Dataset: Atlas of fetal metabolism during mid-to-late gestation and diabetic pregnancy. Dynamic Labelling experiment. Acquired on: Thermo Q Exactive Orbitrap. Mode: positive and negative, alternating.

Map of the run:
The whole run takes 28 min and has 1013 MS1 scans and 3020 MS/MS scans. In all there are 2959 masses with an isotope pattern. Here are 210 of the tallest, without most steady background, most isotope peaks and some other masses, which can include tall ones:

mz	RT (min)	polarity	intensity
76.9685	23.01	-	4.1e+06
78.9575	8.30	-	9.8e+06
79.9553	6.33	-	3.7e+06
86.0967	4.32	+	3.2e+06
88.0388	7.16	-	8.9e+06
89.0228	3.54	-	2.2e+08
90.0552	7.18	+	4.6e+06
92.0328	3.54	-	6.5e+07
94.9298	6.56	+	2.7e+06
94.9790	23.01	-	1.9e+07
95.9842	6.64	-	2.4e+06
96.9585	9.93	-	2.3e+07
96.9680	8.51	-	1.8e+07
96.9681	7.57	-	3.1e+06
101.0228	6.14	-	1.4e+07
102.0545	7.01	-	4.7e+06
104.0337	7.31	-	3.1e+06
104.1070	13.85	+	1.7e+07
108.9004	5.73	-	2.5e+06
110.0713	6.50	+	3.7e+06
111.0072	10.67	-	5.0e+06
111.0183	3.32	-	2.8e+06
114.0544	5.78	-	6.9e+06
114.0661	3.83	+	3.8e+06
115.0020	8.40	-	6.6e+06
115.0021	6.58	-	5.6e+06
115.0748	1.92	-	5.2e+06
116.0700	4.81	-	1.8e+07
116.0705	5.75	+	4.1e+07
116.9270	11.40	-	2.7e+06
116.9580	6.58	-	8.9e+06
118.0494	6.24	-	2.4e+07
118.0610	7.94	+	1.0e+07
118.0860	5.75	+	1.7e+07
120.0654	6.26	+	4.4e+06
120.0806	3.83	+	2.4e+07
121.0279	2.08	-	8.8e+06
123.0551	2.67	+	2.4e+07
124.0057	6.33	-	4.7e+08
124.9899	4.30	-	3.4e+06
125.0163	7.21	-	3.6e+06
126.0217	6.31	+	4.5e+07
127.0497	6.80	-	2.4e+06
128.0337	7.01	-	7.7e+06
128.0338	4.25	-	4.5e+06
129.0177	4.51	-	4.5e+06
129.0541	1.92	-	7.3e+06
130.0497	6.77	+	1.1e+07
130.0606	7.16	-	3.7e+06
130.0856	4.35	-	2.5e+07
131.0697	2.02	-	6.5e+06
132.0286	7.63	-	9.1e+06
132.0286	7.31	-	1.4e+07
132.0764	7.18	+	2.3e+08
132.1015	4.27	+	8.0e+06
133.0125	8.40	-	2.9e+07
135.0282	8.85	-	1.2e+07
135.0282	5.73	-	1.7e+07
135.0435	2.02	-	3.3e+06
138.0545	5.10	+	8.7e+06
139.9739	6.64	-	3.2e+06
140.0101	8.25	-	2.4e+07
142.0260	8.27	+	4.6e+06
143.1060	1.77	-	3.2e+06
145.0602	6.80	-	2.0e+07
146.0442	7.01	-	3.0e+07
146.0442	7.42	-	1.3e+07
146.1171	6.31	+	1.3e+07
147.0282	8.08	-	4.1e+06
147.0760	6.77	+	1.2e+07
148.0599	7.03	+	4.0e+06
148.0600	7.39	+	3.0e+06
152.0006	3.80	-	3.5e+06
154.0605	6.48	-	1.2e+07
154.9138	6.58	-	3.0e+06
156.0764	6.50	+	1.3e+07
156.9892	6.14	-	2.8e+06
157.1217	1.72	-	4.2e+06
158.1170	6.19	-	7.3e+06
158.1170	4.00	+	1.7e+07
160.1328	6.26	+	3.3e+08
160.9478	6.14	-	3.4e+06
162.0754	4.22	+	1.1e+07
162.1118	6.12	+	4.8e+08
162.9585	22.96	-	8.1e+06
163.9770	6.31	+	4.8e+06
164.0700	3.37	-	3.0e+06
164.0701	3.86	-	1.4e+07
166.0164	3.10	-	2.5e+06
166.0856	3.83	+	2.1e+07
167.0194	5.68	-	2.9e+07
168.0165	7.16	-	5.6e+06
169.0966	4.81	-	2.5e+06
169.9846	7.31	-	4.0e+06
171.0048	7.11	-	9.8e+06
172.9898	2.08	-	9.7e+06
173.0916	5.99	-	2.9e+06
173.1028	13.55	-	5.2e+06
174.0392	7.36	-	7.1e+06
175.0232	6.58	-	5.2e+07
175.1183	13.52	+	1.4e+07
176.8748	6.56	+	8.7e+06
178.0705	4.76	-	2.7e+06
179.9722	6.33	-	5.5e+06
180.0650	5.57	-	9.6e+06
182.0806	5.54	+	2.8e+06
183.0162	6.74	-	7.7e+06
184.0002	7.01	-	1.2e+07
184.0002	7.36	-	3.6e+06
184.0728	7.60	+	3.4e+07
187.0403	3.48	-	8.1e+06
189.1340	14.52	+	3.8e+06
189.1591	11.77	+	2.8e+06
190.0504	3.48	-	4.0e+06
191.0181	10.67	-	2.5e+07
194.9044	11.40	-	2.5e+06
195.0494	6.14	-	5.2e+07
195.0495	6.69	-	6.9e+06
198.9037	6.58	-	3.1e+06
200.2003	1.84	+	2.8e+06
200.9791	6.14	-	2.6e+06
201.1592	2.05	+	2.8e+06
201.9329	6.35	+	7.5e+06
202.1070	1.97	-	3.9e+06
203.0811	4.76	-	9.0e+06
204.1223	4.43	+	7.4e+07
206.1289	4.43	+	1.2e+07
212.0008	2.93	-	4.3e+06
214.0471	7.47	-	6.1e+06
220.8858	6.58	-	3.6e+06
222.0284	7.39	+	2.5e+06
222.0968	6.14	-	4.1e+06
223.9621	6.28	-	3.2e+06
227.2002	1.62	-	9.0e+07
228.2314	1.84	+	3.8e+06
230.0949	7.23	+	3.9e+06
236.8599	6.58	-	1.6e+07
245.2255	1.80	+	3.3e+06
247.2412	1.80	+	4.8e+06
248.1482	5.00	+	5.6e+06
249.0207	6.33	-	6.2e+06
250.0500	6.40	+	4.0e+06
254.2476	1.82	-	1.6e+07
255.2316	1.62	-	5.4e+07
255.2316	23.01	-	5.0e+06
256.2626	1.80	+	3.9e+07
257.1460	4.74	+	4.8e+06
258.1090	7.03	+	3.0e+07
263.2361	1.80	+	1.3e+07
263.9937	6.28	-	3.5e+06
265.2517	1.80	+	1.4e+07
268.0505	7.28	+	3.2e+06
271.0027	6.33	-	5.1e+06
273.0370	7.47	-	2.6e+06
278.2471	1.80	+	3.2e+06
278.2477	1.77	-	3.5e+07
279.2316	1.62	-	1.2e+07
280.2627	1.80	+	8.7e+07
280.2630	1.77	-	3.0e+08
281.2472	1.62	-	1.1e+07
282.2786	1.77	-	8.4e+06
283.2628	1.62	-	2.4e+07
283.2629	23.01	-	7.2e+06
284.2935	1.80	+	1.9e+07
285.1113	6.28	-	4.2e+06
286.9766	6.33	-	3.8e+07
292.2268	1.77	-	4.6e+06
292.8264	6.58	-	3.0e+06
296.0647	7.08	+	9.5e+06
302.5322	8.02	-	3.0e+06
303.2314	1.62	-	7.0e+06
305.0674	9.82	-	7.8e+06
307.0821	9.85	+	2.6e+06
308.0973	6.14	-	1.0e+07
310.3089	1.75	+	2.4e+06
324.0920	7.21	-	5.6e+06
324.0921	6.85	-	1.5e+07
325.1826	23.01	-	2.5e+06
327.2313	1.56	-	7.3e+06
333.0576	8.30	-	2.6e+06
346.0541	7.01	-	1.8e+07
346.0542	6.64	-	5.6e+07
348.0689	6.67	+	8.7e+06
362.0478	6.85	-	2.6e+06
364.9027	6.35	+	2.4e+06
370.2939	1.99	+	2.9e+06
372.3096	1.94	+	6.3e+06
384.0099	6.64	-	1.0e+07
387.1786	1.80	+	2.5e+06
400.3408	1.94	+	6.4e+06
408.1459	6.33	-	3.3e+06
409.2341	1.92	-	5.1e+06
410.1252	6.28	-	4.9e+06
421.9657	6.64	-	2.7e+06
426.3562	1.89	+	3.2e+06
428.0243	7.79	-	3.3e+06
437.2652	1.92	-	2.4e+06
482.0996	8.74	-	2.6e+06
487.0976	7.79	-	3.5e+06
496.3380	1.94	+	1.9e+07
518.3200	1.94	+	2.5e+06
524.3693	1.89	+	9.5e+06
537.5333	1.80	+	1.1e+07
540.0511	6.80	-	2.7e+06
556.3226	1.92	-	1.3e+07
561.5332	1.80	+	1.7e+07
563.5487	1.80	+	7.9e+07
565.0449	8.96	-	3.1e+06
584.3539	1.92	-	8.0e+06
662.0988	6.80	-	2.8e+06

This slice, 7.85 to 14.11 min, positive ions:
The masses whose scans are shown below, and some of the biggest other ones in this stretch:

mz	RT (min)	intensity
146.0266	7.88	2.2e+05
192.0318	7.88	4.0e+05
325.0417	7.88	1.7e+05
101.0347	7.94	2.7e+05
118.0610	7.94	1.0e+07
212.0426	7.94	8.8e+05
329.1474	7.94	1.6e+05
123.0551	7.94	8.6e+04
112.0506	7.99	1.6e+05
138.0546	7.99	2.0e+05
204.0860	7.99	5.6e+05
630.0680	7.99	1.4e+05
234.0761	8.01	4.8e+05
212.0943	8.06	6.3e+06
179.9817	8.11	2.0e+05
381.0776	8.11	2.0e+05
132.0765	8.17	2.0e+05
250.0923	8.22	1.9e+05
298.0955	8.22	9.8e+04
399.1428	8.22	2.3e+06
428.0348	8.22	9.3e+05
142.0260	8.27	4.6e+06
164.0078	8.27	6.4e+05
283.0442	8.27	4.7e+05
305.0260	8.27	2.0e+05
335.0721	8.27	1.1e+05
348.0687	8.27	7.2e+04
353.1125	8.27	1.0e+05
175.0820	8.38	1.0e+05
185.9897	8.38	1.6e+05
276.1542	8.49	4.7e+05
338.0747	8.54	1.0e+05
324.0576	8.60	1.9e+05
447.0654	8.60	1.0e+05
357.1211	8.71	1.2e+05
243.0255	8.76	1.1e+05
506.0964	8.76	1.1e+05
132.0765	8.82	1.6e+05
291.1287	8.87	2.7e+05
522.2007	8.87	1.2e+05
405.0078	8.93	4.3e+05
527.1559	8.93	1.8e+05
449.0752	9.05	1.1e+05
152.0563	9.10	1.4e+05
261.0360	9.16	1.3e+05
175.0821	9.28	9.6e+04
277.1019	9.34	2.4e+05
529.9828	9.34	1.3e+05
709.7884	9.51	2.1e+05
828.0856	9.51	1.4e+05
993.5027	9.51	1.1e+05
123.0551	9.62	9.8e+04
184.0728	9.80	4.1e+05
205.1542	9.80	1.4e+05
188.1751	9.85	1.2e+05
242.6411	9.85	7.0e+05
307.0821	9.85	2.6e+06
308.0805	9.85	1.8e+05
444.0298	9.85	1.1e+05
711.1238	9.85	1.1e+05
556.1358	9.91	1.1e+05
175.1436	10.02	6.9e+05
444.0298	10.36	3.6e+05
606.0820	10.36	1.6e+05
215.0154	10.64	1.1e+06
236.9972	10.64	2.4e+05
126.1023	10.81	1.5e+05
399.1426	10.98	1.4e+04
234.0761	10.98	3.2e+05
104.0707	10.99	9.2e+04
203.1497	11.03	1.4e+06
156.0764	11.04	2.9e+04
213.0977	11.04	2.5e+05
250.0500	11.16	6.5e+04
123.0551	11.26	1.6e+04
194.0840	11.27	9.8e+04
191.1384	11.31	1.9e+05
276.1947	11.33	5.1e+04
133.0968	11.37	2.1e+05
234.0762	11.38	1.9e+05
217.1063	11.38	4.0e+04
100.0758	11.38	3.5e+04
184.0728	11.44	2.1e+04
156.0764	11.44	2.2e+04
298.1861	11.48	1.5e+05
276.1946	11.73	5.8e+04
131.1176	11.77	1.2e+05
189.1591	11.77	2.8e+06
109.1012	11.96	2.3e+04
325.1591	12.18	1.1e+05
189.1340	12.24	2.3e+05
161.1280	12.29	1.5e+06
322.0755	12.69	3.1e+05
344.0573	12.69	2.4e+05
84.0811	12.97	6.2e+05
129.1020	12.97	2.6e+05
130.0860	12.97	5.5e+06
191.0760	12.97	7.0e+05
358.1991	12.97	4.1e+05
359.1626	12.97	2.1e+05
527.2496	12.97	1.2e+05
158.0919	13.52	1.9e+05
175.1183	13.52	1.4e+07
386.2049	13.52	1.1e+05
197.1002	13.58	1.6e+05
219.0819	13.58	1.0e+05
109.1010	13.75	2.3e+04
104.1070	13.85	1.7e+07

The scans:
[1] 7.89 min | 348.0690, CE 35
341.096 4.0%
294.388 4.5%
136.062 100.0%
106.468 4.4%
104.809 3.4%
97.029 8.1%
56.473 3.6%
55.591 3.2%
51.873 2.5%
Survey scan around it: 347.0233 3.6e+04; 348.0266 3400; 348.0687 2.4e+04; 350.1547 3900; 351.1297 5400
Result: C10H15N5O7P+; most likely C10H14N5O7P as [M+H]+. No structure assigned.
Peak formulas, by exact mass:
- m/z 136.062 C5H6N5+
- m/z 97.029 C5H5O2+
Ranked candidates for C10H14N5O7P [M+H]+:
- adenosine 5'-monophosphate, Nc1ncnc2c1ncn2C1OC(COP(=O)(O)O)C(O)C1O 0.44
- 2'-Adenylic acid, Nc1ncnc2c1ncn2C1OC(CO)C(O)C1OP(=O)(O)O 0.09
- 7-(5-O-phosphono-ribofuranosyl)-7H-purin-2-amine, N=c1nc2ncn(C3OC(COP(=O)(O)O)C(O)C3O)c2c[nH]1 0.04
- 3'-AMP, Nc1ncnc2c1ncn2C1OC(CO)C(OP(=O)(O)O)C1O 0.03
- none of these 0.40

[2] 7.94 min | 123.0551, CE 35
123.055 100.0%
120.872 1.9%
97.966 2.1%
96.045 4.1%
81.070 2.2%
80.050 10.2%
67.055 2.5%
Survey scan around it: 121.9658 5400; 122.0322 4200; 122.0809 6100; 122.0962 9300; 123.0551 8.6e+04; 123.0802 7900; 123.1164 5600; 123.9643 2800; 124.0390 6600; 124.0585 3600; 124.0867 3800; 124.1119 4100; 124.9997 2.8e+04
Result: [M+H]+ of C6H6N2O; a weak lead is Nicotinamide, NC(=O)c1cccnc1 or something close to it. Class: Pyridines and derivatives.
Peak formulas, by exact mass:
- m/z 123.055 C6H7N2O+ (precursor)
- m/z 96.045 C5H6NO+ (loss of HCN)
- m/z 80.050 C5H6N+ (loss of HNCO)
- m/z 67.055 C5H7+ (loss of CN2O)
Ranked candidates for C6H6N2O [M+H]+:
- Nicotinamide, NC(=O)c1cccnc1 0.24
- Isonicotinamide, NC(=O)c1ccncc1 0.19
- none of these 0.57

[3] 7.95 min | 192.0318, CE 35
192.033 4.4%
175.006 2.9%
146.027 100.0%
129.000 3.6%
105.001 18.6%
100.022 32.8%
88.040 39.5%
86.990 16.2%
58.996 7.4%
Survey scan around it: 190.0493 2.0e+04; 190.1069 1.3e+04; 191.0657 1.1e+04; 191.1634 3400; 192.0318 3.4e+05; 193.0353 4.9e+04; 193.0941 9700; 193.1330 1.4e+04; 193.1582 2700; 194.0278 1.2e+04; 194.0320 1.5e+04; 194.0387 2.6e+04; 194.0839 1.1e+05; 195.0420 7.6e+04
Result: [M+H]+ of C6H9NO4S; best candidate, uncertain: 2-methyl-1,3-thiazolidine-2,4-dicarboxylic acid, CC1(C(=O)O)NC(C(=O)O)CS1. Class: Carboxylic acids and derivatives.
Peak formulas, by exact mass:
- m/z 192.033 C6H10NO4S+ (precursor)
- m/z 146.027 C5H8NO2S+ (loss of CH2O2)
- m/z 105.001 C3H5O2S+ (loss of C3H5NO2)
- m/z 100.022 C4H6NS+ (loss of C2H4O4)
- m/z 88.040 C3H6NO2+
- m/z 86.990 C3H3OS+
- m/z 58.996 C2H3S+
Ranked candidates for C6H9NO4S [M+H]+:
- 2-methyl-1,3-thiazolidine-2,4-dicarboxylic acid, CC1(C(=O)O)NC(C(=O)O)CS1 0.50
- 2-(carboxymethyl)-1,3-thiazolidine-4-carboxylic acid, O=C(O)CC1NC(C(=O)O)CS1 0.08
- 2-methyl-1,3-thiazolidine-2,5-dicarboxylic acid, CC1(C(=O)O)NCC(C(=O)O)S1 0.05
- thiomorpholine-3,5-dicarboxylic acid, O=C(O)C1CSCC(C(=O)O)N1 0.04
- none of these 0.33

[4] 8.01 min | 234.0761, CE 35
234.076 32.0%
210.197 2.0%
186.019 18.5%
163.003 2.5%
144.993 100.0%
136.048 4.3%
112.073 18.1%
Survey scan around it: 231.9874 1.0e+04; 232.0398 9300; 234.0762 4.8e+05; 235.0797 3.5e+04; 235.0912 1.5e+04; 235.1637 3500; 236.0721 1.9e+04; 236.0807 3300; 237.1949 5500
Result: [M+Na]+ of C7H17NO4S; best candidate, uncertain: C[N+](C)(CCO)CCCS(=O)(=O)[O-]. Class: Organic sulfonic acids and derivatives.
Peak formulas, by exact mass:
- m/z 234.076 C7H17NNaO4S+ (precursor)
- m/z 144.993 C3H6NaO3S+ (loss of C4H11NO)
- m/z 112.073 C4H11NNaO+
Ranked candidates for C7H17NO4S [M+Na]+:
- C[N+](C)(CCO)CCCS(=O)(=O)[O-] 0.53
- none of these 0.47

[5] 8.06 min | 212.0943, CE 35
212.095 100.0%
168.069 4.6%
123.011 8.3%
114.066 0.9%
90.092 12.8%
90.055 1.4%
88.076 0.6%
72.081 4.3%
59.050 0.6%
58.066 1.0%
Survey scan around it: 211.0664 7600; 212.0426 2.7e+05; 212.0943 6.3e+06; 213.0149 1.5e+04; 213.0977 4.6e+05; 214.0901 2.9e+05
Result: Composition C7H18NO4S+; not identified further. Class: Organic sulfonic acids and derivatives.
Peak formulas, by exact mass:
- m/z 212.095 C7H18NO4S+ (precursor)
- m/z 168.069 C5H14NO3S+ (loss of C2H4O)
- m/z 123.011 C3H7O3S+ (loss of C4H11NO)
- m/z 90.092 C4H12NO+
- m/z 90.055 C3H8NO2+
- m/z 88.076 C4H10NO+
- m/z 72.081 C4H10N+
- m/z 59.050 C3H7O+
- m/z 58.066 C3H8N+

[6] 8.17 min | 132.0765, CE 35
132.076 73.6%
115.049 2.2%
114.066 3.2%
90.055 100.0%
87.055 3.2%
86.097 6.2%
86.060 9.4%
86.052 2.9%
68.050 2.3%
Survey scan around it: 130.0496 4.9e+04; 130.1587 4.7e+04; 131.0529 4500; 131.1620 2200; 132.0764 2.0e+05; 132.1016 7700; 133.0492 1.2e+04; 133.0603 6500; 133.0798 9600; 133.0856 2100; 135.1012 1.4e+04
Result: Likely Creatine, CN(CC(=O)O)C(=N)N (C4H9N3O2, [M+H]+). Class: Carboxylic acids and derivatives.
Peak formulas, by exact mass:
- m/z 132.076 C4H10N3O2+ (precursor)
- m/z 90.055 C3H8NO2+ (loss of CH2N2)
Ranked candidates for C4H9N3O2 [M+H]+:
- Creatine, CN(CC(=O)O)C(=N)N 0.88
- none of these 0.12

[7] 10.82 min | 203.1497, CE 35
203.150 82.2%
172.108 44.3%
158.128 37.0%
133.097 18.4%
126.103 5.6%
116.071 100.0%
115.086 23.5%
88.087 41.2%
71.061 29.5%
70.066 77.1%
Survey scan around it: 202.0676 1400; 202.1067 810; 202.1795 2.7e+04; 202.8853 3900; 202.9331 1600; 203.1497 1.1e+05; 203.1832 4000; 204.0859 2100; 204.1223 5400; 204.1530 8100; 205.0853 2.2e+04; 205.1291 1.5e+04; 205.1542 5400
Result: Neutral formula C8H18N4O2 ([M+H]+); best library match Symmetric dimethylarginine, SMILES CN=C(NC)NCCCC(N)C(=O)O. The isomer N,N-dimethylarginine (CN(C)C(=N)NCCCC(N)C(=O)O) fits about as well. Class: Organic acids and derivatives > Carboxylic acids and derivatives.
Peak formulas, by exact mass:
- m/z 203.150 C8H19N4O2+ (precursor)
- m/z 172.108 C7H14N3O2+ (loss of CH5N)
- m/z 158.128 C7H16N3O+ (loss of CH3NO)
- m/z 133.097 C5H13N2O2+ (loss of C3H6N2)
- m/z 126.103 C6H12N3+ (loss of C2H7NO2)
- m/z 116.071 C5H10NO2+ (loss of C3H9N3)
- m/z 115.086 C5H11N2O+ (loss of C3H8N2O)
- m/z 88.087 C3H10N3+
- m/z 71.061 C3H7N2+
- m/z 70.066 C4H8N+

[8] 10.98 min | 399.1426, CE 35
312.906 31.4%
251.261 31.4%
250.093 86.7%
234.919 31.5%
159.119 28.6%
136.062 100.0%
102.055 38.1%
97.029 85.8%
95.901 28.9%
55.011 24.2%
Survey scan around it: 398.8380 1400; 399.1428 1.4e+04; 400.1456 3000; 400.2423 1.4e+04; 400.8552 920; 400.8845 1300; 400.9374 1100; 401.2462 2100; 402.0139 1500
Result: Composition C15H23N6O5S+; not identified further. Class: 5'-deoxyribonucleosides.
Peak formulas, by exact mass:
- m/z 250.093 C10H12N5O3+
- m/z 159.119 C9H19S+
- m/z 136.062 C5H6N5+
- m/z 102.055 C4H8NO2+
- m/z 97.029 C5H5O2+

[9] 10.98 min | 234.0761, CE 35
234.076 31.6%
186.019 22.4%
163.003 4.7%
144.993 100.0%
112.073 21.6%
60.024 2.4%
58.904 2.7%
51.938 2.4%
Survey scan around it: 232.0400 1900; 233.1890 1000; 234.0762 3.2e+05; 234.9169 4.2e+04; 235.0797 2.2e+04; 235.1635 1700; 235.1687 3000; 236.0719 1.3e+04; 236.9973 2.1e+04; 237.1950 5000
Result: [M+Na]+ of C7H17NO4S; best candidate, uncertain: C[N+](C)(CCO)CCCS(=O)(=O)[O-]. Class: Organic sulfonic acids and derivatives.
Peak formulas, by exact mass:
- m/z 234.076 C7H17NNaO4S+ (precursor)
- m/z 163.003 C3H8NaO4S+ (loss of C4H9N)
- m/z 144.993 C3H6NaO3S+ (loss of C4H11NO)
- m/z 112.073 C4H11NNaO+
Ranked candidates for C7H17NO4S [M+Na]+:
- C[N+](C)(CCO)CCCS(=O)(=O)[O-] 0.52
- none of these 0.48

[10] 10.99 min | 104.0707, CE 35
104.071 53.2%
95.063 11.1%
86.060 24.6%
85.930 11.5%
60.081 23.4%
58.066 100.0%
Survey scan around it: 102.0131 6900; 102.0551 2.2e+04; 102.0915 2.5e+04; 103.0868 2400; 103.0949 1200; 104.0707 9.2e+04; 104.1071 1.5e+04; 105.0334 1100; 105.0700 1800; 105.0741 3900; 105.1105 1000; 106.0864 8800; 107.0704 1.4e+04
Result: C4H10NO2+; most likely C4H9NO2 as [M+H]+. No structure assigned.
Peak formulas, by exact mass:
- m/z 104.071 C4H10NO2+ (precursor)
- m/z 86.060 C4H8NO+ (loss of H2O)
- m/z 60.081 C3H10N+ (loss of CO2)
- m/z 58.066 C3H8N+ (loss of CH2O2)

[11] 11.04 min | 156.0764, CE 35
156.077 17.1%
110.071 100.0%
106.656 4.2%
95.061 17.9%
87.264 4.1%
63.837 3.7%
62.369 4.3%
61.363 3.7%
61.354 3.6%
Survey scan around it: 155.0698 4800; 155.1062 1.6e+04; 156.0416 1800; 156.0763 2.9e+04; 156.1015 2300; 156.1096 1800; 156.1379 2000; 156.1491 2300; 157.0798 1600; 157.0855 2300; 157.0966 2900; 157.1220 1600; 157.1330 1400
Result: [M+H]+ of C6H9N3O2; probably histidine, NC(Cc1c[nH]cn1)C(=O)O or a near isomer. Class: Carboxylic acids and derivatives.
Peak formulas, by exact mass:
- m/z 156.077 C6H10N3O2+ (precursor)
- m/z 110.071 C5H8N3+ (loss of CH2O2)
- m/z 95.061 C5H7N2+ (loss of CH3NO2)
Ranked candidates for C6H9N3O2 [M+H]+:
- histidine, NC(Cc1c[nH]cn1)C(=O)O 0.37
- NC(Cc1cn2n1C2)C(=O)O 0.03
- 2-amino-3-(4H-pyrazol-3-yl)propanoic acid, NC(CC1=NN=CC1)C(=O)O 0.03
- none of these 0.57

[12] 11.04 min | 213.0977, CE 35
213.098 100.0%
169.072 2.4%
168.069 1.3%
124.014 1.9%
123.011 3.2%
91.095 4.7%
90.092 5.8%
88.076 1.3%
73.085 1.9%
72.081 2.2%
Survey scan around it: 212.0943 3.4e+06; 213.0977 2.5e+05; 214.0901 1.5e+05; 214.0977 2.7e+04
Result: Composition C7H18NO4S+; not identified further. Class: Organic sulfonic acids and derivatives. What was isolated is the M+1 isotope of that ion.

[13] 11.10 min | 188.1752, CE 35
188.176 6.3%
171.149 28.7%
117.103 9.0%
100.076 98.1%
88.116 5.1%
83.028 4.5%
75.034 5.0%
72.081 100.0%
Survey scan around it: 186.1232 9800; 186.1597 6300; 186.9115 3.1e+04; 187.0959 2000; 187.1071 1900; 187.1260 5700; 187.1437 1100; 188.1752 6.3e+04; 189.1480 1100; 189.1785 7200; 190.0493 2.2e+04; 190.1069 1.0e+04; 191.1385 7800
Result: [M+H]+ of C9H21N3O; best candidate, uncertain: N1-Acetylspermidine, CC(=O)NCCCNCCCCN. Class: Carboximidic acids and derivatives.
Peak formulas, by exact mass:
- m/z 188.176 C9H22N3O+ (precursor)
- m/z 171.149 C9H19N2O+ (loss of NH3)
- m/z 117.103 C5H13N2O+ (loss of C4H9N)
- m/z 100.076 C5H10NO+ (loss of C4H12N2)
- m/z 72.081 C4H10N+
Ranked candidates for C9H21N3O [M+H]+:
- N1-Acetylspermidine, CC(=O)NCCCNCCCCN 0.51
- N8-Acetylspermidine, CC(=O)NCCCCNCCCN 0.06
- none of these 0.43

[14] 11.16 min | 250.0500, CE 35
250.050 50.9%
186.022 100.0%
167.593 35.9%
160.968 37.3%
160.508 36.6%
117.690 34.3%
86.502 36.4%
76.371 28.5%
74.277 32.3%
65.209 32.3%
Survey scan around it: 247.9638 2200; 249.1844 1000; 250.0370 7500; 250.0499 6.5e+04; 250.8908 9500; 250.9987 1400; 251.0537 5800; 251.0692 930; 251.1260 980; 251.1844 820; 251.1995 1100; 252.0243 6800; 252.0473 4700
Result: Composition C7H17KNO4S+; not identified further. This ion alone may not settle the call. Much of the strong signal is not assigned to this ion.

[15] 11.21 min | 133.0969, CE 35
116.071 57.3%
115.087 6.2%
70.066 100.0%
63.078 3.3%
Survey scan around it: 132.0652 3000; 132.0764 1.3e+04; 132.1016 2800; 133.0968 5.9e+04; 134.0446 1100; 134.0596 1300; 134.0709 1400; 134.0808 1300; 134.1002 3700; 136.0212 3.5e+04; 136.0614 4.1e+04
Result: Likely Ornithine, NCCCC(N)C(=O)O (C5H12N2O2, [M+H]+). Class: Carboxylic acids and derivatives.
Peak formulas, by exact mass:
- m/z 116.071 C5H10NO2+ (loss of NH3)
- m/z 115.087 C5H11N2O+ (loss of H2O)
- m/z 70.066 C4H8N+ (loss of CH5NO2)
Ranked candidates for C5H12N2O2 [M+H]+:
- Ornithine, NCCCC(N)C(=O)O 0.83
- none of these 0.17

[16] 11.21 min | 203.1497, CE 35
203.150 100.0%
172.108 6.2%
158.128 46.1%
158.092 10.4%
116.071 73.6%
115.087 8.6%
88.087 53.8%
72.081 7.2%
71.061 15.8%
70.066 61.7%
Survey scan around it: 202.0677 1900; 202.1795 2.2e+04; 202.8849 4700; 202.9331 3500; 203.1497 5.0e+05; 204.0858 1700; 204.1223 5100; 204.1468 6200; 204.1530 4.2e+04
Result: [M+H]+ of C8H18N4O2; a weak lead is Symmetric dimethylarginine, CN=C(NC)NCCCC(N)C(=O)O or something close to it. Class: Carboxylic acids and derivatives.
Peak formulas, by exact mass:
- m/z 203.150 C8H19N4O2+ (precursor)
- m/z 172.108 C7H14N3O2+ (loss of CH5N)
- m/z 158.128 C7H16N3O+ (loss of CH3NO)
- m/z 158.092 C6H12N3O2+ (loss of C2H7N)
- m/z 116.071 C5H10NO2+ (loss of C3H9N3)
- m/z 115.087 C5H11N2O+ (loss of C3H8N2O)
- m/z 88.087 C3H10N3+
- m/z 72.081 C4H10N+
- m/z 71.061 C3H7N2+
- m/z 70.066 C4H8N+
Ranked candidates for C8H18N4O2 [M+H]+:
- Symmetric dimethylarginine, CN=C(NC)NCCCC(N)C(=O)O 0.41
- N,N-dimethylarginine, [H]N=C(NCCCC(N)C(=O)O)N(C)C 0.12
- none of these 0.47

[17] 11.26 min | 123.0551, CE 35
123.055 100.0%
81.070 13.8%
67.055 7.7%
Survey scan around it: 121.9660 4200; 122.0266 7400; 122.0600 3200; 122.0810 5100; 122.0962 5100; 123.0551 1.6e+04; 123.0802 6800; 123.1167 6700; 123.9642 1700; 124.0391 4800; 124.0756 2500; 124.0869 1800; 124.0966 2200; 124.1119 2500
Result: Composition C6H7N2O+; not identified further. This scan alone may not settle the call. The spectrum may be mixed.

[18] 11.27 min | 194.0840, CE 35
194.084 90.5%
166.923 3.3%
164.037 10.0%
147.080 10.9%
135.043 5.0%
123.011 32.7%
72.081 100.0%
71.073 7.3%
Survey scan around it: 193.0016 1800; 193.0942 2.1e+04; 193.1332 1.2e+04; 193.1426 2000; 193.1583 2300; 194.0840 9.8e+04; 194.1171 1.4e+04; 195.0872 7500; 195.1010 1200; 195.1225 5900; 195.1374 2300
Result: Tentative composition C7H16NO3S+.
Peak formulas, by exact mass:
- m/z 194.084 C7H16NO3S+ (precursor)
- m/z 164.037 C5H10NO3S+ (loss of C2H6)
- m/z 123.011 C3H7O3S+ (loss of C4H9N)
- m/z 72.081 C4H10N+

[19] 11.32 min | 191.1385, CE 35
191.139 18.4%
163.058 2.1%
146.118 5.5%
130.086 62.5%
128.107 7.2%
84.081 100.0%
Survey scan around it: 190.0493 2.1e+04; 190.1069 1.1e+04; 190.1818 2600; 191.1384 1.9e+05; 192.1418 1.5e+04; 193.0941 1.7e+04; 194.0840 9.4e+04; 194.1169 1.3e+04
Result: Likely 2-amino-6-(2-hydroxyethylamino)hexanoic acid, NC(CCCCNCCO)C(=O)O (C8H18N2O3, [M+H]+). Class: Carboxylic acids and derivatives.
Peak formulas, by exact mass:
- m/z 191.139 C8H19N2O3+ (precursor)
- m/z 146.118 C7H16NO2+ (loss of CH3NO)
- m/z 130.086 C6H12NO2+ (loss of C2H7NO)
- m/z 128.107 C7H14NO+ (loss of CH5NO2)
- m/z 84.081 C5H10N+
Ranked candidates for C8H18N2O3 [M+H]+:
- 2-amino-6-(2-hydroxyethylamino)hexanoic acid, NC(CCCCNCCO)C(=O)O 0.74
- none of these 0.26

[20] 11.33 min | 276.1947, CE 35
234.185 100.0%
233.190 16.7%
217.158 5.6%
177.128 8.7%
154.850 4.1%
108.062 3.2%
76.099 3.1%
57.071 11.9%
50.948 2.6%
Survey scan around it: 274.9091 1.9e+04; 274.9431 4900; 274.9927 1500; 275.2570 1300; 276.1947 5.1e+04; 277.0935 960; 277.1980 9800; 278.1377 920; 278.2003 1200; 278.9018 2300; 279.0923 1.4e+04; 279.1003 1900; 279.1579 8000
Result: Composition C17H26NO2+; not identified further.
Peak formulas, by exact mass:
- m/z 234.185 C15H24NO+ (loss of C2H2O)
- m/z 233.190 C16H25O+ (loss of HNCO)
- m/z 217.158 C15H21O+ (loss of C2H5NO)
- m/z 177.128 C12H17O+ (loss of C5H9NO)
- m/z 57.071 C4H9+

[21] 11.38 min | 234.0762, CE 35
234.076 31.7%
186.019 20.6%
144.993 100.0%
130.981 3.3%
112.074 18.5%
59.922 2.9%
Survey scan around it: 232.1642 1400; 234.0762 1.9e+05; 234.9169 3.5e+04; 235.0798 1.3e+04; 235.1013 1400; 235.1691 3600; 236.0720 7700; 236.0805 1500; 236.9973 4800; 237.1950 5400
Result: [M+Na]+ of C7H17NO4S; best candidate, uncertain: C[N+](C)(CCO)CCCS(=O)(=O)[O-]. Class: Organic sulfonic acids and derivatives.
Peak formulas, by exact mass:
- m/z 234.076 C7H17NNaO4S+ (precursor)
- m/z 144.993 C3H6NaO3S+ (loss of C4H11NO)
- m/z 112.074 C4H11NNaO+
Ranked candidates for C7H17NO4S [M+Na]+:
- C[N+](C)(CCO)CCCS(=O)(=O)[O-] 0.52
- none of these 0.48

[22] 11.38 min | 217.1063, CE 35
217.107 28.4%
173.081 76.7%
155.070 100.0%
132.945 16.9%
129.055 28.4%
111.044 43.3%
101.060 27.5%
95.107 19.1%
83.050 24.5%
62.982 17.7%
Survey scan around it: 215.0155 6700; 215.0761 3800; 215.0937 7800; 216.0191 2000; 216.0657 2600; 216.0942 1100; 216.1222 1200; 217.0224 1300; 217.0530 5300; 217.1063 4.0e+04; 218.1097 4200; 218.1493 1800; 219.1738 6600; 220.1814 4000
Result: C10H17O5+; most likely C10H16O5 as [M+H]+. No structure assigned.
Peak formulas, by exact mass:
- m/z 217.107 C10H17O5+ (precursor)
- m/z 173.081 C8H13O4+ (loss of C2H4O)
- m/z 155.070 C8H11O3+ (loss of C2H6O2)
- m/z 129.055 C6H9O3+ (loss of C4H8O2)
- m/z 111.044 C6H7O2+
- m/z 101.060 C5H9O2+
- m/z 83.050 C5H7O+

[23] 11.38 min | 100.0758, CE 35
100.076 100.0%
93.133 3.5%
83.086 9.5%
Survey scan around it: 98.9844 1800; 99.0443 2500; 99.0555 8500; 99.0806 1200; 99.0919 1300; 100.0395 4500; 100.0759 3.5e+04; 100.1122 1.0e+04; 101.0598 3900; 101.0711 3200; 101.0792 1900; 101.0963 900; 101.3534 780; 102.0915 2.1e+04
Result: Composition C5H10NO+; not identified further. This scan alone may not settle the call.

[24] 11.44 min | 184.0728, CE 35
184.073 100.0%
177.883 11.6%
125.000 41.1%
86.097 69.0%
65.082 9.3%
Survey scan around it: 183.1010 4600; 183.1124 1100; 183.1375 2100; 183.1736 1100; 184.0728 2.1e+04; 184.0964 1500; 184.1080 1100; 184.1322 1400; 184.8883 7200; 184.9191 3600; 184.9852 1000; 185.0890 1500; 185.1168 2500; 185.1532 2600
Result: Tentative composition C5H15NO4P+. Class: Organic phosphoric acids and derivatives.
Peak formulas, by exact mass:
- m/z 184.073 C5H15NO4P+ (precursor)
- m/z 125.000 C2H6O4P+ (loss of C3H9N)
- m/z 86.097 C5H12N+ (loss of H3PO4)

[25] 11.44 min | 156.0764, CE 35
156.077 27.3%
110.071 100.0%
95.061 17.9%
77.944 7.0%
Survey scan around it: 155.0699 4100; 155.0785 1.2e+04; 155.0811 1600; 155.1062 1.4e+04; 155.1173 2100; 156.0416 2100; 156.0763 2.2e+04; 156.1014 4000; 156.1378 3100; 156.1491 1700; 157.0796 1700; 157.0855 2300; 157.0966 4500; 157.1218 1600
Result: C6H10N3O2+; most likely C6H9N3O2 as [M+H]+. No structure assigned.
Peak formulas, by exact mass:
- m/z 156.077 C6H10N3O2+ (precursor)
- m/z 110.071 C5H8N3+ (loss of CH2O2)
- m/z 95.061 C5H7N2+ (loss of CH3NO2)
Ranked candidates for C6H9N3O2 [M+H]+:
- histidine, NC(Cc1c[nH]cn1)C(=O)O 0.38
- 3-Imidazolyl-alanine, NC(Cc1ncc[nH]1)C(=O)O 0.07
- Cc1ncc(N)n1CC(=O)O (in silico) 0.04
- none of these 0.51

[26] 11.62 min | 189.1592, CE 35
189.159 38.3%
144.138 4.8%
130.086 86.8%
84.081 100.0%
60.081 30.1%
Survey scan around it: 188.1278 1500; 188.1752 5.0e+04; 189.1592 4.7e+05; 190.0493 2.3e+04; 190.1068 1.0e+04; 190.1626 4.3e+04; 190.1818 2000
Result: Composition C9H21N2O2+; not identified further. Class: Carboxylic acids and derivatives.
Peak formulas, by exact mass:
- m/z 189.159 C9H21N2O2+ (precursor)
- m/z 144.138 C8H18NO+ (loss of CH3NO)
- m/z 130.086 C6H12NO2+ (loss of C3H9N)
- m/z 84.081 C5H10N+
- m/z 60.081 C3H10N+

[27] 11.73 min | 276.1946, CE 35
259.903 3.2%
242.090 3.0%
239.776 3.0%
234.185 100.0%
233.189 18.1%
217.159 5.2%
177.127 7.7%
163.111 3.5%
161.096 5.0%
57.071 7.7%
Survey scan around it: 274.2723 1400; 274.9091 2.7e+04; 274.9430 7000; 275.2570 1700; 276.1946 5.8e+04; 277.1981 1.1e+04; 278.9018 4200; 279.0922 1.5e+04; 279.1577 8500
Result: Composition C17H26NO2+; not identified further.
Peak formulas, by exact mass:
- m/z 234.185 C15H24NO+ (loss of C2H2O)
- m/z 233.189 C16H25O+ (loss of HNCO)
- m/z 217.159 C15H21O+ (loss of C2H5NO)
- m/z 177.127 C12H17O+ (loss of C5H9NO)
- m/z 161.096 C11H13O+
- m/z 57.071 C4H9+

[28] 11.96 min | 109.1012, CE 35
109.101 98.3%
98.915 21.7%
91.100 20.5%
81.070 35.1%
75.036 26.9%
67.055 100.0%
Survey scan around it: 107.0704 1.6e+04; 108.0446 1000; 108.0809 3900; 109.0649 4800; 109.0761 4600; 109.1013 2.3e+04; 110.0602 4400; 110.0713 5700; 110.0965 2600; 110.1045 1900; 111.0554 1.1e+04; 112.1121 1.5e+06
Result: Composition C8H13+; not identified further. This scan alone may not settle the call.
Peak formulas, by exact mass:
- m/z 109.101 C8H13+ (precursor)
- m/z 81.070 C6H9+ (loss of C2H4)
- m/z 67.055 C5H7+ (loss of C3H6)

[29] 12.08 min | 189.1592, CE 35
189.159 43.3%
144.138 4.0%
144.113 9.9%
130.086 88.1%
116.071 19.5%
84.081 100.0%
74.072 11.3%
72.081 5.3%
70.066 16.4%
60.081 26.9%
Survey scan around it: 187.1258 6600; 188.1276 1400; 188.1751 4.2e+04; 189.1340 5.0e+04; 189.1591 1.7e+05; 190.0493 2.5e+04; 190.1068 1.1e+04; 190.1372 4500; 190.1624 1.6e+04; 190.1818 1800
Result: Composition C9H21N2O2+; not identified further. Class: Carboxylic acids and derivatives.
Peak formulas, by exact mass:
- m/z 189.159 C9H21N2O2+ (precursor)
- m/z 144.138 C8H18NO+ (loss of CH3NO)
- m/z 130.086 C6H12NO2+ (loss of C3H9N)
- m/z 116.071 C5H10NO2+ (loss of C4H11N)
- m/z 84.081 C5H10N+
- m/z 72.081 C4H10N+
- m/z 70.066 C4H8N+
- m/z 60.081 C3H10N+

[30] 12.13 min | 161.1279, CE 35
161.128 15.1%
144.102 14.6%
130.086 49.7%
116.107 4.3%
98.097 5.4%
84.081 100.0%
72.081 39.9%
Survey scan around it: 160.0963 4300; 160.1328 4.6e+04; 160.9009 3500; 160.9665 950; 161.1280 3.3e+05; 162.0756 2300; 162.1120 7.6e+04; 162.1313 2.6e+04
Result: C7H16N2O2, seen as [M+H]+. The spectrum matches N-Methyllysine, CNCCCCC(N)C(=O)O (MSI level 2). Belongs to Organic acids and derivatives / Carboxylic acids and derivatives.
Peak formulas, by exact mass:
- m/z 161.128 C7H17N2O2+ (precursor)
- m/z 144.102 C7H14NO2+ (loss of NH3)
- m/z 130.086 C6H12NO2+ (loss of CH5N)
- m/z 116.107 C6H14NO+ (loss of CH3NO)
- m/z 98.097 C6H12N+ (loss of CH5NO2)
- m/z 84.081 C5H10N+ (loss of C2H7NO2)

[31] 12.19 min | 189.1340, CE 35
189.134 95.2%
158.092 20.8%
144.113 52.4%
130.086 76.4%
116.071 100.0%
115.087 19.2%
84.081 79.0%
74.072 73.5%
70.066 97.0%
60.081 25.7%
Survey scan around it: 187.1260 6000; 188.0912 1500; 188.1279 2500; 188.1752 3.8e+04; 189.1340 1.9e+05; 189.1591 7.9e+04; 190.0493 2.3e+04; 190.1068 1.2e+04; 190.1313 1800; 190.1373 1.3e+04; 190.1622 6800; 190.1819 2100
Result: Tentative: Targinine (C7H16N4O2, [M+H]+), CNC(=N)NCCCC(N)C(=O)O, or a close isomer. Class: Organic acids and derivatives / Carboxylic acids and derivatives.
Peak formulas, by exact mass:
- m/z 189.134 C7H17N4O2+ (precursor)
- m/z 158.092 C6H12N3O2+ (loss of CH5N)
- m/z 144.113 C6H14N3O+ (loss of CH3NO)
- m/z 116.071 C5H10NO2+ (loss of C2H7N3)
- m/z 115.087 C5H11N2O+ (loss of C2H6N2O)
- m/z 70.066 C4H8N+

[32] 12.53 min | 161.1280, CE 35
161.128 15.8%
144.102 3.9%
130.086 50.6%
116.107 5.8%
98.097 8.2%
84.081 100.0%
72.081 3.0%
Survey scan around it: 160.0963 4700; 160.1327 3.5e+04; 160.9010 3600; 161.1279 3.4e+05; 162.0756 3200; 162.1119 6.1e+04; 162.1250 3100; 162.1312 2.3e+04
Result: C7H16N2O2, seen as [M+H]+. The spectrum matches N-Methyllysine, CNCCCCC(N)C(=O)O (MSI level 2). Class: Organic acids and derivatives / Carboxylic acids and derivatives.
Peak formulas, by exact mass:
- m/z 161.128 C7H17N2O2+ (precursor)
- m/z 144.102 C7H14NO2+ (loss of NH3)
- m/z 130.086 C6H12NO2+ (loss of CH5N)
- m/z 116.107 C6H14NO+ (loss of CH3NO)
- m/z 98.097 C6H12N+ (loss of CH5NO2)
- m/z 84.081 C5H10N+ (loss of C2H7NO2)

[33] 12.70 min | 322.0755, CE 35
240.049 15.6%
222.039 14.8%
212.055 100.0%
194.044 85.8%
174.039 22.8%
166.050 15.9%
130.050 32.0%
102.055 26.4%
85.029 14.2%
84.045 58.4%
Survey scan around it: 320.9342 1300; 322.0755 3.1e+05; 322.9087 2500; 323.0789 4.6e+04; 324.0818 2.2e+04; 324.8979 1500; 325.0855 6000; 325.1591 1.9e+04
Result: C11H16NO10+; most likely C11H15NO10 as [M+H]+. No structure assigned. Class: Carboxylic acids and derivatives.
Peak formulas, by exact mass:
- m/z 240.049 C10H10NO6+
- m/z 222.039 C10H8NO5+
- m/z 212.055 C9H10NO5+
- m/z 194.044 C9H8NO4+
- m/z 174.039 C6H8NO5+
- m/z 166.050 C8H8NO3+
- m/z 130.050 C5H8NO3+
- m/z 102.055 C4H8NO2+
- m/z 85.029 C4H5O2+
- m/z 84.045 C4H6NO+

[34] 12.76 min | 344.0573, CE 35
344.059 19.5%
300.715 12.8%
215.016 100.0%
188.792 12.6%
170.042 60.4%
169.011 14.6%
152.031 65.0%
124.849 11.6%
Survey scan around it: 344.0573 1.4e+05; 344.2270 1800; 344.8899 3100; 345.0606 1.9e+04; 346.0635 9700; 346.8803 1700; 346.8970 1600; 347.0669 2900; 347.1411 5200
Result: Elutes with scan 33, and the two masses fit one molecule, C11H15NO10, as [M+H]+ there and [M+Na]+ here. That would make the ion C11H15NNaO10+.
Peak formulas, by exact mass:
- m/z 344.059 C11H15NNaO10+ (precursor)
- m/z 215.016 C6H8NaO7+
- m/z 170.042 C5H9NNaO4+
- m/z 169.011 C5H6NaO5+
- m/z 152.031 C5H7NNaO3+
Ranked candidates for C11H15NO10 [M+Na]+:
- O=C(O)CCC(NC(=O)CC(O)(CC(=O)O)C(=O)O)C(=O)O 0.16
- O=C(O)CCC(NC(=O)C(O)(CC(=O)O)CC(=O)O)C(=O)O 0.05
- NC(CCC(=O)OC(CC(=O)O)(CC(=O)O)C(=O)O)C(=O)O 0.05
- NC(CCC(=O)O)C(=O)OC(CC(=O)O)(CC(=O)O)C(=O)O 0.04
- none of these 0.70

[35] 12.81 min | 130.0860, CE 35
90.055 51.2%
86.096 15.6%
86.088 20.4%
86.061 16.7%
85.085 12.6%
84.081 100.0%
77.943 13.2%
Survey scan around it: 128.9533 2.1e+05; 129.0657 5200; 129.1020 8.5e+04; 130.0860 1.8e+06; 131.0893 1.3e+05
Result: Composition C6H12NO2+; not identified further. Class: Carboxylic acids and derivatives.
Peak formulas, by exact mass:
- m/z 90.055 C3H8NO2+ (loss of C3H4)
- m/z 86.096 C5H12N+ (loss of CO2)
- m/z 86.061 C4H8NO+ (loss of C2H4O)
- m/z 84.081 C5H10N+ (loss of CH2O2)
Ranked candidates for C6H11NO2 [M+H]+:
- 2-(prop-1-en-2-ylamino)propanoic acid, C=C(C)NC(C)C(=O)O 0.41
- none of these 0.59

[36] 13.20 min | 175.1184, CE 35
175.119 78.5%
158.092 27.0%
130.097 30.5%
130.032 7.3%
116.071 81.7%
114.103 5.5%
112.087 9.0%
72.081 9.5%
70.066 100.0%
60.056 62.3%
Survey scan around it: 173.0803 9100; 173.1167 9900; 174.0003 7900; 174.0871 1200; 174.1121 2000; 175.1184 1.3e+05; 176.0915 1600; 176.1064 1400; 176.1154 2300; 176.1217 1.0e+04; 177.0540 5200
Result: Putatively Arginine (C6H14N4O2, [M+H]+): N=C(N)NCCCC(N)C(=O)O. Class: Carboxylic acids and derivatives.
Peak formulas, by exact mass:
- m/z 175.119 C6H15N4O2+ (precursor)
- m/z 158.092 C6H12N3O2+ (loss of NH3)
- m/z 130.097 C5H12N3O+ (loss of CH3NO)
- m/z 116.071 C5H10NO2+ (loss of CH5N3)
- m/z 114.103 C5H12N3+ (loss of CH3NO2)
- m/z 112.087 C5H10N3+ (loss of CH5NO2)
- m/z 72.081 C4H10N+
- m/z 70.066 C4H8N+

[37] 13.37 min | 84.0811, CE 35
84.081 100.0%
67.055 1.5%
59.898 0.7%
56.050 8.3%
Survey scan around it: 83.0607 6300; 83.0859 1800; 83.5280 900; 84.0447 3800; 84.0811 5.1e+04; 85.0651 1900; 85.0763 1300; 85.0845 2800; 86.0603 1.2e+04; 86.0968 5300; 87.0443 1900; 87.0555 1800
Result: This mass peaks at the same time as that of scan 35, whose fragments include this mass, so it may be a piece formed before the scan. Going by this scan only: Composition C5H10N+; not identified further.
Peak formulas, by exact mass:
- m/z 84.081 C5H10N+ (precursor)
- m/z 67.055 C5H7+ (loss of NH3)
- m/z 56.050 C3H6N+ (loss of C2H4)
Ranked candidates for C5H9N [M+H]+:
- Pentanenitrile, CCCCC#N 0.14
- 2-Methylbutyronitrile, CCC(C)C#N 0.03
- none of these 0.83

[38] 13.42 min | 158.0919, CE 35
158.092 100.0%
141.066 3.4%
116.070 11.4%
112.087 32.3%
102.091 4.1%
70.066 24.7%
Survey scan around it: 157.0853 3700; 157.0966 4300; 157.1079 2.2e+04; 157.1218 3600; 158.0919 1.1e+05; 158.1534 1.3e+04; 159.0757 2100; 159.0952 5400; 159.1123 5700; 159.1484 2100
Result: This mass peaks at the same time as that of scan 36, and the two masses fit one molecule, C6H14N4O2, as [M+H]+ there and [M+H-NH3]+ here. So this ion is probably C6H12N3O2+.
Peak formulas, by exact mass:
- m/z 158.092 C6H12N3O2+ (precursor)
- m/z 141.066 C6H9N2O2+ (loss of NH3)
- m/z 116.070 C5H10NO2+ (loss of CH2N2)
- m/z 112.087 C5H10N3+ (loss of CH2O2)
- m/z 102.091 C5H12NO+ (loss of CN2O)
- m/z 70.066 C4H8N+ (loss of C2H4N2O2)
Ranked candidates for C6H11N3O2 [M+H]+:
- 2-amino-5-(cyanoamino)pentanoic acid, N#CNCCCC(N)C(=O)O 0.18
- NC1=NCCCC(C(=O)O)N1 0.18
- 2-amino-2-(propyliminomethylimino)acetic acid, CCCN=CN=C(N)C(=O)O 0.04
- none of these 0.60

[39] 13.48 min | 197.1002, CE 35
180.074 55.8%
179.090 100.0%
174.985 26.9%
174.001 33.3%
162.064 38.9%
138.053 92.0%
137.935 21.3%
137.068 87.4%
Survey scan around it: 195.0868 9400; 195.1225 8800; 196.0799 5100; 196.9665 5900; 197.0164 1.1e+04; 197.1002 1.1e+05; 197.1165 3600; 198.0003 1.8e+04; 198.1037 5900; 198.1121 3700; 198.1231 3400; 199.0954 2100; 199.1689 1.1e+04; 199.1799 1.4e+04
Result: This mass peaks at the same time as that of scan 36, and the two masses fit one molecule, C6H14N4O2, as [M+H]+ there and [M+Na]+ here. Neutral formula C6H14N4O2 ([M+Na]+); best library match Arginine, SMILES NC(CCCNC(=N)N)C(=O)O. Belongs to Organic acids and derivatives > Carboxylic acids and derivatives.
Peak formulas, by exact mass:
- m/z 180.074 C6H11N3NaO2+ (loss of NH3)
- m/z 179.090 C6H12N4NaO+ (loss of H2O)
- m/z 138.053 C5H9NNaO2+ (loss of CH5N3)
- m/z 137.068 C5H10N2NaO+ (loss of CH4N2O)

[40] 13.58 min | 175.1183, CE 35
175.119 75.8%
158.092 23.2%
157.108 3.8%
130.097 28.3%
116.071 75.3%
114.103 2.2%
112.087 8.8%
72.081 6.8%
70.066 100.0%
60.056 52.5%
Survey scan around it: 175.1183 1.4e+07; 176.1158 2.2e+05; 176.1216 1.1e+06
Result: Neutral formula C6H14N4O2 ([M+H]+); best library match Arginine, SMILES N=C(N)NCCCC(N)C(=O)O. Regioisomers cannot be ruled out by MS2. (Organic acids and derivatives > Carboxylic acids and derivatives).
Peak formulas, by exact mass:
- m/z 175.119 C6H15N4O2+ (precursor)
- m/z 158.092 C6H12N3O2+ (loss of NH3)
- m/z 157.108 C6H13N4O+ (loss of H2O)
- m/z 130.097 C5H12N3O+ (loss of CH3NO)
- m/z 116.071 C5H10NO2+ (loss of CH5N3)
- m/z 114.103 C5H12N3+ (loss of CH3NO2)
- m/z 112.087 C5H10N3+ (loss of CH5NO2)
- m/z 72.081 C4H10N+
- m/z 70.066 C4H8N+

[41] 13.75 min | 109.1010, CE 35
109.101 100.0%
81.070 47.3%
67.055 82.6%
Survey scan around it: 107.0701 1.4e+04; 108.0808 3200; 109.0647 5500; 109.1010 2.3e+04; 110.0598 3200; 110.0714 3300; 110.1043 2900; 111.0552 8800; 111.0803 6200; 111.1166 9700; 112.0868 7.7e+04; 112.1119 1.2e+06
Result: Composition C8H13+; not identified further.
Peak formulas, by exact mass:
- m/z 109.101 C8H13+ (precursor)
- m/z 81.070 C6H9+ (loss of C2H4)
- m/z 67.055 C5H7+ (loss of C3H6)

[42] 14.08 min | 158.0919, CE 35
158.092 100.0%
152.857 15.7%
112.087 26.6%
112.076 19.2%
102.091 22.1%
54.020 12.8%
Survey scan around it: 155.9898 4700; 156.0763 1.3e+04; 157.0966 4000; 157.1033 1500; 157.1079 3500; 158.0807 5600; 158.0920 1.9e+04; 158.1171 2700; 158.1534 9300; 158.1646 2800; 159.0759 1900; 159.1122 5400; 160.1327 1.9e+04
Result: This mass peaks at the same time as that of scan 36, and the two masses fit one molecule, C6H14N4O2, as [M+H]+ there and [M+H-NH3]+ here. So this ion is probably C6H12N3O2+.
Peak formulas, by exact mass:
- m/z 158.092 C6H12N3O2+ (precursor)
- m/z 112.087 C5H10N3+ (loss of CH2O2)
- m/z 102.091 C5H12NO+ (loss of CN2O)

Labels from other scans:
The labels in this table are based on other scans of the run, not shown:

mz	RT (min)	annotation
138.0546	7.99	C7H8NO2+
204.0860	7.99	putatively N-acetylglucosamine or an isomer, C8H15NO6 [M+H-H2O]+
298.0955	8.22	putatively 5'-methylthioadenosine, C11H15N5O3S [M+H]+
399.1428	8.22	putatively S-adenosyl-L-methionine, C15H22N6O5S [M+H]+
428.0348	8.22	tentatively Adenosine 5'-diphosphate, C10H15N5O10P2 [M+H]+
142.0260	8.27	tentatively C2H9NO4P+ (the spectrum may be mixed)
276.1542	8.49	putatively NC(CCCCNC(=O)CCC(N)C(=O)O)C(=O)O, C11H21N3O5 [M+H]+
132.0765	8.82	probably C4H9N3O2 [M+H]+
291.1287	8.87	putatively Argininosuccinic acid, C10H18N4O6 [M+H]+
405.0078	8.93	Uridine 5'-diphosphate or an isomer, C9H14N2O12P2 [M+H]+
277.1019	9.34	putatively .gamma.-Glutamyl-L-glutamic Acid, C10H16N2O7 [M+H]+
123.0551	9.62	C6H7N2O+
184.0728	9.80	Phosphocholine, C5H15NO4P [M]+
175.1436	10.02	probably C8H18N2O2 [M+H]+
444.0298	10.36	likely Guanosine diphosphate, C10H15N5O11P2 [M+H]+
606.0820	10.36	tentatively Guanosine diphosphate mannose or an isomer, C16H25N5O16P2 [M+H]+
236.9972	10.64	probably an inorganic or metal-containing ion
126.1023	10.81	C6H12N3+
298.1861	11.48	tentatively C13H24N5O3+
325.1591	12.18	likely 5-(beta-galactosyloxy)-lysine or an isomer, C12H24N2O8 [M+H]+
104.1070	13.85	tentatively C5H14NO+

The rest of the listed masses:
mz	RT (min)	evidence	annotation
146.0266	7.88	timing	probably an in-source fragment of the molecule that gives 192.0318 (C6H9NO4S)
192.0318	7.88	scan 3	tentatively 2-methyl-1,3-thiazolidine-2,4-dicarboxylic acid, C6H9NO4S [M+H]+
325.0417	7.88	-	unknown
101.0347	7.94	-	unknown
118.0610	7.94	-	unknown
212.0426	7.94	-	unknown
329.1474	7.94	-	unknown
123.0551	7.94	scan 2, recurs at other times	tentatively Nicotinamide or an isomer, C6H6N2O [M+H]+ (perhaps background, or a peak's tail)
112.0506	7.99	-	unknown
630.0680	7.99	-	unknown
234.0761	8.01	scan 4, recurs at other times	tentatively C[N+](C)(CCO)CCCS(=O)(=O)[O-], C7H17NO4S [M+Na]+, usually a lab contaminant (perhaps background, or a peak's tail)
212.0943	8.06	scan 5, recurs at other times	C7H18NO4S+ (perhaps background, or a peak's tail)
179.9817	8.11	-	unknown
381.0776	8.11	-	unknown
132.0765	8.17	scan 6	likely Creatine, C4H9N3O2 [M+H]+
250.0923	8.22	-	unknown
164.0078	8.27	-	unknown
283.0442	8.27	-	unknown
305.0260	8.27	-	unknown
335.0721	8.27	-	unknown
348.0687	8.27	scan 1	probably C10H14N5O7P [M+H]+
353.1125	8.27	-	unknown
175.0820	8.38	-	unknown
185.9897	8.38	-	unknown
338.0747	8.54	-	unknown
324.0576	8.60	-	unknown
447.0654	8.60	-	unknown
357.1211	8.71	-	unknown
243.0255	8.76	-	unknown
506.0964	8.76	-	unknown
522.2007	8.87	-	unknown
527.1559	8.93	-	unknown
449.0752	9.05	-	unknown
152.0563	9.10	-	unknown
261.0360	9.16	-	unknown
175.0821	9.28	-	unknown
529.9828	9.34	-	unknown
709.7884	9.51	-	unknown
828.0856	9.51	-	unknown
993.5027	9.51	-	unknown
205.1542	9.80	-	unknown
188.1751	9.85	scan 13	tentatively N1-Acetylspermidine, C9H21N3O [M+H]+
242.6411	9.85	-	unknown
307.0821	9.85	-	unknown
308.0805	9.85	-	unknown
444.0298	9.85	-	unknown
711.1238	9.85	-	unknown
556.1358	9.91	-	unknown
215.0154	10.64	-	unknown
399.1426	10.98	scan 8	C15H23N6O5S+
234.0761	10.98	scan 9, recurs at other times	tentatively C[N+](C)(CCO)CCCS(=O)(=O)[O-], C7H17NO4S [M+Na]+, usually a lab contaminant (perhaps background, or a peak's tail)
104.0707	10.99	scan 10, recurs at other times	probably C4H9NO2 [M+H]+ (perhaps background, or a peak's tail)
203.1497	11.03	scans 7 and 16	putatively Symmetric dimethylarginine or an isomer, C8H18N4O2 [M+H]+
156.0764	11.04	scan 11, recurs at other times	likely histidine or an isomer, C6H9N3O2 [M+H]+ (perhaps background, or a peak's tail)
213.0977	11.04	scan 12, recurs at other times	perhaps an isotope peak of C7H18NO4S+ (perhaps background, or a peak's tail)
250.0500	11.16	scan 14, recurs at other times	probably C7H17KNO4S+ (the spectrum may be mixed) (perhaps background, or a peak's tail)
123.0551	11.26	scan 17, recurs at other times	probably C6H7N2O+ (the spectrum may be mixed) (perhaps background, or a peak's tail)
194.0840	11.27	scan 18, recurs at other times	tentatively C7H16NO3S+ (perhaps background, or a peak's tail)
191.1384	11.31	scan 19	likely 2-amino-6-(2-hydroxyethylamino)hexanoic acid, C8H18N2O3 [M+H]+
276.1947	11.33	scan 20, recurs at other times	C17H26NO2+ (perhaps background, or a peak's tail)
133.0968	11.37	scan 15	likely Ornithine, C5H12N2O2 [M+H]+
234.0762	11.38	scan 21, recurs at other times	tentatively C[N+](C)(CCO)CCCS(=O)(=O)[O-], C7H17NO4S [M+Na]+, usually a lab contaminant (perhaps background, or a peak's tail)
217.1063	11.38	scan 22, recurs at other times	probably C10H16O5 [M+H]+ (perhaps background, or a peak's tail)
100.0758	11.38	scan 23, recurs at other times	probably C5H10NO+ (perhaps background, or a peak's tail)
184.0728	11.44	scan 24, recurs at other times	tentatively C5H15NO4P+ (perhaps background, or a peak's tail)
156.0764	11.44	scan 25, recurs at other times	probably C6H9N3O2 [M+H]+ (perhaps background, or a peak's tail)
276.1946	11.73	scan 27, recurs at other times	C17H26NO2+ (perhaps background, or a peak's tail)
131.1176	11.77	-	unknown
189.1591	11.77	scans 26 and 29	C9H21N2O2+
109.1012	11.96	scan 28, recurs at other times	probably C8H13+ (perhaps background, or a peak's tail)
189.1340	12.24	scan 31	tentatively Targinine or an isomer, C7H16N4O2 [M+H]+
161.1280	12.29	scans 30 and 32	putatively N-Methyllysine, C7H16N2O2 [M+H]+
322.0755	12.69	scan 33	probably C11H15NO10 [M+H]+
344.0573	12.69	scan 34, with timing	probably [M+Na]+ of the molecule that gives 322.0755 (C11H15NO10)
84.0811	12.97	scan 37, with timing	C5H10N+, probably an in-source fragment of the molecule that gives 130.0860 (C6H12NO2+)
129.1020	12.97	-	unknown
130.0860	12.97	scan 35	C6H12NO2+
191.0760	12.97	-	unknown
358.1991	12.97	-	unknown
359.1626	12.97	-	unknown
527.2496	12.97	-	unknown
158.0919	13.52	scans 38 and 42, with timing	probably [M+H-NH3]+ of the molecule that gives 175.1183 (putatively Arginine)
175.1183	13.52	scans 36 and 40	putatively Arginine, C6H14N4O2 [M+H]+
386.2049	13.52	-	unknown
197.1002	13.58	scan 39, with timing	probably [M+Na]+ of the molecule that gives 175.1183 (putatively Arginine)
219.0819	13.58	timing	probably [M+2Na-H]+ of the molecule that gives 175.1183 (putatively Arginine)
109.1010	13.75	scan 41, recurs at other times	C8H13+ (perhaps background, or a peak's tail)

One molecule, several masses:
- At 7.88 min, 2 masses probably come from one molecule, tentatively 2-methyl-1,3-thiazolidine-2,4-dicarboxylic acid (C6H9NO4S): 192.0318 [M+H]+ and 146.0266 fragment.
- At 12.69 min, 2 masses probably come from one molecule, C11H15NO10: 322.0755 [M+H]+ and 344.0573 [M+Na]+.
- At 13.52 min, 4 masses probably come from one molecule, putatively Arginine (C6H14N4O2): 175.1183 [M+H]+, 197.1002 [M+Na]+, 219.0819 [M+2Na-H]+ and 158.0919 [M+H-NH3]+.